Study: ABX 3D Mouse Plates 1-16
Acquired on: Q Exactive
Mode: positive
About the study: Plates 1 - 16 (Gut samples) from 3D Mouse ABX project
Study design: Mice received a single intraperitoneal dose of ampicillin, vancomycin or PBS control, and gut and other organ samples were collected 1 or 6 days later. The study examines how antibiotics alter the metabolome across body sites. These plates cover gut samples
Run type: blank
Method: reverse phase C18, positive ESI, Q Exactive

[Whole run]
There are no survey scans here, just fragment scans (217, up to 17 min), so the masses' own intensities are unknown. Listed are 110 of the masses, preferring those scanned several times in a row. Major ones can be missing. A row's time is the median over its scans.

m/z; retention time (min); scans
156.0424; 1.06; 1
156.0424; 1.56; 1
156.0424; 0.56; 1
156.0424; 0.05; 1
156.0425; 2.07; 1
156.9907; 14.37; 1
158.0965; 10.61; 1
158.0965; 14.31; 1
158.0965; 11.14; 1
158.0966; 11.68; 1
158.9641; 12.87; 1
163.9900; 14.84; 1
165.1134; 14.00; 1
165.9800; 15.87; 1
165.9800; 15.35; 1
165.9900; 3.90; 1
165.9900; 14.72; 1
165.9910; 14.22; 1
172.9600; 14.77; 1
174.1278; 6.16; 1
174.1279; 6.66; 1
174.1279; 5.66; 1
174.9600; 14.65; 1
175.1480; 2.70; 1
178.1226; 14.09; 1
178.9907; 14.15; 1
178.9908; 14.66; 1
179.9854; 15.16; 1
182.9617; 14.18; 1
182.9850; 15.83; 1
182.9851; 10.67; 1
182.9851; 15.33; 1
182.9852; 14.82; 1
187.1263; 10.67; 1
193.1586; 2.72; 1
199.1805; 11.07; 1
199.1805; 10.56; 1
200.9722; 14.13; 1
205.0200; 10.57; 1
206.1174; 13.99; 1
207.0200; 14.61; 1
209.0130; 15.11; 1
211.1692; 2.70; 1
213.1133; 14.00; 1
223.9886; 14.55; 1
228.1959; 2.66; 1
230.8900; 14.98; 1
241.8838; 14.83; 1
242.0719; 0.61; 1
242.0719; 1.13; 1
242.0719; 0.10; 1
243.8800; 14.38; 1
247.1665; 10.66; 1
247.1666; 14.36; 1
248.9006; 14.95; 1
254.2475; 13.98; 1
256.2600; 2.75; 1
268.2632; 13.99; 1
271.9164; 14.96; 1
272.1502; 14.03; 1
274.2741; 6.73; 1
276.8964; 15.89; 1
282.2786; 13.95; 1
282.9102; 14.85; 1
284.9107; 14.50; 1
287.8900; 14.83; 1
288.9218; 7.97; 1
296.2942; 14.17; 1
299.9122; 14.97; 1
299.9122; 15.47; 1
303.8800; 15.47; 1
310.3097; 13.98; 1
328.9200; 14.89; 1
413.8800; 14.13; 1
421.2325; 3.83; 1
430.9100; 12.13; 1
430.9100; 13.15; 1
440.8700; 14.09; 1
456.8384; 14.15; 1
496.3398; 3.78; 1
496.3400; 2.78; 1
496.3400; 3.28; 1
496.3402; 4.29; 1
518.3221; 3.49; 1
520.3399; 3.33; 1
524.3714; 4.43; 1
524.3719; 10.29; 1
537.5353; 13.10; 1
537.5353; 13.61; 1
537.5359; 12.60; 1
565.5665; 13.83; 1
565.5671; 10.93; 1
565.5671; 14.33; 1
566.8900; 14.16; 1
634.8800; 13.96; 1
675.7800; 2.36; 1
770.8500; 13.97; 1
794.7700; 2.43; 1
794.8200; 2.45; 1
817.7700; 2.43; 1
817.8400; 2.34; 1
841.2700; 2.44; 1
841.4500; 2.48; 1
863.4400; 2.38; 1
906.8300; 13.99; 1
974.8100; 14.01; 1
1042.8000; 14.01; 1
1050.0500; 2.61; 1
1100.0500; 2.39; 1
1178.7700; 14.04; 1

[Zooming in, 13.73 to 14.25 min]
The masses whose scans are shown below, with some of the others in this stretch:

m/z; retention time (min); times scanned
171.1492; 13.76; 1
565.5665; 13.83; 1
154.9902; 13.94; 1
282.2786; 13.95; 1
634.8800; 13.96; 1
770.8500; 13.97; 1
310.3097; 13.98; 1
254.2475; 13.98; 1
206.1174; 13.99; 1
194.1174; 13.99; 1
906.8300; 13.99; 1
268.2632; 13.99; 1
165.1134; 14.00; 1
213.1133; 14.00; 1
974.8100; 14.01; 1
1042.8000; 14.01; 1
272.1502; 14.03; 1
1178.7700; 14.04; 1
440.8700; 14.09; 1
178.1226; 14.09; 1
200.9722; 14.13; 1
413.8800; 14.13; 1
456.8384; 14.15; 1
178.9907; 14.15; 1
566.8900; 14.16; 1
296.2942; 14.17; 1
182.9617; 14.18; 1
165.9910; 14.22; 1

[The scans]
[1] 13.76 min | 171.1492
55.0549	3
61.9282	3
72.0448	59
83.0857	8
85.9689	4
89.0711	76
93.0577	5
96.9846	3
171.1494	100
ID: Ion C9H19N2O+, likely [M+H]+ of C9H18N2O; structure open. (p = 0.89).
Fragment ions:
  55.0549 C4H7+
  72.0448 C3H6NO+ loss of C6H13N
  83.0857 C6H11+ loss of C3H8N2O
  89.0711 C3H9N2O+ loss of C6H10
  171.1494 C9H19N2O+ precursor
Chance of each structure for C9H18N2O [M+H]+:
  3-Cyclohexyl-1,1-dimethylurea, CN(C)C(=O)NC1CCCCC1: 0.14
  not listed: 0.86

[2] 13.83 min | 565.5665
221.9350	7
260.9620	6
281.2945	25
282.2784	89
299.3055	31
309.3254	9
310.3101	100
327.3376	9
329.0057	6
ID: Tentatively N-[2-(hexadecanoylamino)ethyl]octadecanamide, CCCCCCCCCCCCCCCCCC(=O)NCCNC(=O)CCCCCCCCCCCCCCC or a related isomer (C36H72N2O2, [M+H]+). (p = 0.52). Likely class: Fatty Acyls.
Fragment ions:
  281.2945 C18H37N2+
  282.2784 C18H36NO+
  299.3055 C18H39N2O+
  309.3254 C20H41N2+
  310.3101 C20H40NO+
  327.3376 C20H43N2O+
Chance of each structure for C36H72N2O2 [M+H]+:
  N-[2-(hexadecanoylamino)ethyl]octadecanamide, CCCCCCCCCCCCCCCCCC(=O)NCCNC(=O)CCCCCCCCCCCCCCC: 0.48
  not listed: 0.52

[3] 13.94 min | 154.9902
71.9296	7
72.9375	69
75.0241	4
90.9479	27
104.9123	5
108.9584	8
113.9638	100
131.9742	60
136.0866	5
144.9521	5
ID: Likely inorganic or metal-containing ion. (p = 0.80)

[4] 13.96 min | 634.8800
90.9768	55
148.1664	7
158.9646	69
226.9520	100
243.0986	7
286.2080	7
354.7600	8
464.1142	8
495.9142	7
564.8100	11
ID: Likely salt cluster ion. (p = 0.80)

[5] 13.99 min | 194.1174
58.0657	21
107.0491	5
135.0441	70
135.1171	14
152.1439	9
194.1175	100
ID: Tentatively (4-carboxyphenyl)methyl-trimethylazanium, C[N+](C)(C)Cc1ccc(C(=O)O)cc1 or a related isomer (C11H16NO2, [M]+). (p = 0.52).
Fragment ions:
  58.0657 C3H8N+
  107.0491 C7H7O+ loss of C4H9NO
  135.0441 C8H7O2+ loss of C3H9N
  135.1171 C10H15+ loss of CHNO2
  194.1175 C11H16NO2+ precursor
Chance of each structure for C11H16NO2 [M]+:
  (4-carboxyphenyl)methyl-trimethylazanium, C[N+](C)(C)Cc1ccc(C(=O)O)cc1: 0.34
  (3-carboxyphenyl)methyl-trimethylazanium, C[N+](C)(C)Cc1cccc(C(=O)O)c1: 0.06
  not listed: 0.60

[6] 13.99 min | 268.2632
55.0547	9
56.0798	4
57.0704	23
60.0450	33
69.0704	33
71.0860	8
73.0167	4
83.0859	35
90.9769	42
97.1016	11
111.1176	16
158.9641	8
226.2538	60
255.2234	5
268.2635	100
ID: Ion C17H34NO+, likely [M+H]+ of C17H33NO; structure open. (p = 0.75).
Fragment ions:
  55.0547 C4H7+
  57.0704 C4H9+
  60.0450 C2H6NO+
  69.0704 C5H9+
  71.0860 C5H11+
  83.0859 C6H11+
  97.1016 C7H13+
  111.1176 C8H15+
  226.2538 C15H32N+ loss of C2H2O
  268.2635 C17H34NO+ precursor
Chance of each structure for C17H33NO [M+H]+:
  N-[(E)-pentadec-2-enyl]acetamide, CCCCCCCCCCCCC=CCNC(C)=O: 0.26
  not listed: 0.74

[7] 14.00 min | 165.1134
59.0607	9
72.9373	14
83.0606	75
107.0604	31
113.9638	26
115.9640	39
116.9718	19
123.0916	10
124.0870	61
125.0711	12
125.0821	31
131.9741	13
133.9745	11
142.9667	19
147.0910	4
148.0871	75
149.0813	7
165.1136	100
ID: Best ion formula, uncertain: C8H13N4+. (p = 0.80).
Fragment ions:
  59.0607 C2H7N2+
  83.0606 C4H7N2+ loss of C4H6N2
  107.0604 C6H7N2+ loss of C2H6N2
  123.0916 C7H11N2+ loss of CH2N2
  124.0870 C6H10N3+ loss of C2H3N
  125.0821 C5H9N4+ loss of C3H4
  148.0871 C8H10N3+ loss of NH3
  165.1136 C8H13N4+ precursor

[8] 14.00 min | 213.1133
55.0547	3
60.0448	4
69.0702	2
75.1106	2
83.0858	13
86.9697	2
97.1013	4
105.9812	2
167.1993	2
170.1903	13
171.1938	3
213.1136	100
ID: Best ion formula, uncertain: C12H13N4+. Another ion of the same compound would help confirm this.

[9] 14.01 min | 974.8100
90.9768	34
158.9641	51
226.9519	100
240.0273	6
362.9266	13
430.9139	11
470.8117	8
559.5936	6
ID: Likely salt cluster ion. (p = 0.88)

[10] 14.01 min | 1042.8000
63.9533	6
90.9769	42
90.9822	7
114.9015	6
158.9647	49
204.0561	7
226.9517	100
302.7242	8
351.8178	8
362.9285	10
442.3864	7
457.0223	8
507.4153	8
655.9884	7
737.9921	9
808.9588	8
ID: Likely salt cluster ion. (p = 0.90)

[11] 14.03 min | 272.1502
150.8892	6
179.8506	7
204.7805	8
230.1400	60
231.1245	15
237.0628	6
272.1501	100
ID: Precursor loses C2H2O to 230.1400.

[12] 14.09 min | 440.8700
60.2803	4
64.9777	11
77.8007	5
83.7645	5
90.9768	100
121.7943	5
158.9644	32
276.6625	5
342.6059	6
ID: Likely inorganic or metal-containing ion. A better scan would help confirm this. (p = 0.78)

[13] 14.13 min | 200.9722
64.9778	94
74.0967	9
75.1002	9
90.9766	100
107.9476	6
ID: Likely inorganic or metal-containing ion. (p = 0.80)

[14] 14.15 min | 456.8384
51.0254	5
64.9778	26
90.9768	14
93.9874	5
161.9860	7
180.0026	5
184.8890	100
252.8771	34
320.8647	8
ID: Likely inorganic or metal-containing ion. (p = 0.80)

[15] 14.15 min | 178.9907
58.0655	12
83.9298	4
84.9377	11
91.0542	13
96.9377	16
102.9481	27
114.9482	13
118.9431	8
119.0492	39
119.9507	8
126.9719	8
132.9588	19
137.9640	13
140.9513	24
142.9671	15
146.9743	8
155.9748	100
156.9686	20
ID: Likely inorganic or metal-containing ion. (p = 0.80)

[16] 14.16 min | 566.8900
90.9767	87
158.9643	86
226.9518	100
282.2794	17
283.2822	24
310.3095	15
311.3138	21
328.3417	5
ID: Likely salt cluster ion. (p = 0.82)

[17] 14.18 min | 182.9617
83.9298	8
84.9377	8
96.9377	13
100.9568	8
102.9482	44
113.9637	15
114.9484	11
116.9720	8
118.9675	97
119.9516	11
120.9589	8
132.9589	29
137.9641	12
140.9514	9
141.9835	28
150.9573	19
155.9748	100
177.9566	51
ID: Likely inorganic or metal-containing ion. (p = 0.80)

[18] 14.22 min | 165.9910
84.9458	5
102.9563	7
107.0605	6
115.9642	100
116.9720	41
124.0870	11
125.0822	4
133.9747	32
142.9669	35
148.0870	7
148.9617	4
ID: Likely inorganic or metal-containing ion. (p = 0.80)

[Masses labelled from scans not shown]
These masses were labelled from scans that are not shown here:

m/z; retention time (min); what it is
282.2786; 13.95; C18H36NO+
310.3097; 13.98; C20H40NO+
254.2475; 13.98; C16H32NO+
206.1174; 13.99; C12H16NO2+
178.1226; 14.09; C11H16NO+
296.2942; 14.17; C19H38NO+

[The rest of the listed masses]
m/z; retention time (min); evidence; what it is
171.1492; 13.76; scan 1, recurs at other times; probably C9H18N2O [M+H]+ (perhaps background, or a peak's tail)
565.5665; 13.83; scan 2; tentatively N-[2-(hexadecanoylamino)ethyl]octadecanamide or an isomer, C36H72N2O2 [M+H]+, usually a lab contaminant
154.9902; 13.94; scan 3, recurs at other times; probably an inorganic or metal-containing ion (perhaps background, or a peak's tail)
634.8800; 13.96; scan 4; probably a salt cluster ion
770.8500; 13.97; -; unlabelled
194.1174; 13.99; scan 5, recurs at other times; tentatively (4-carboxyphenyl)methyl-trimethylazanium or an isomer, C11H16NO2 [M]+, usually a lab contaminant (perhaps background, or a peak's tail)
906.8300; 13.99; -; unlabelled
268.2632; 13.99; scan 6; probably C17H33NO [M+H]+
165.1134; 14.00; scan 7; tentatively C8H13N4+
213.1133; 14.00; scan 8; tentatively C12H13N4+
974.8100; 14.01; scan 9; probably a salt cluster ion
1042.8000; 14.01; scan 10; probably a salt cluster ion
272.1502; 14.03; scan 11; unlabelled
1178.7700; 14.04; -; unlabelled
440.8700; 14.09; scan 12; probably an inorganic or metal-containing ion
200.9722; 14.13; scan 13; probably an inorganic or metal-containing ion
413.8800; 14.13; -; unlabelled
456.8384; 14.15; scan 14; probably an inorganic or metal-containing ion
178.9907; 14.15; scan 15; probably an inorganic or metal-containing ion
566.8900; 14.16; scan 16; probably a salt cluster ion
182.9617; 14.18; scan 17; probably an inorganic or metal-containing ion
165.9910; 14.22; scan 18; probably an inorganic or metal-containing ion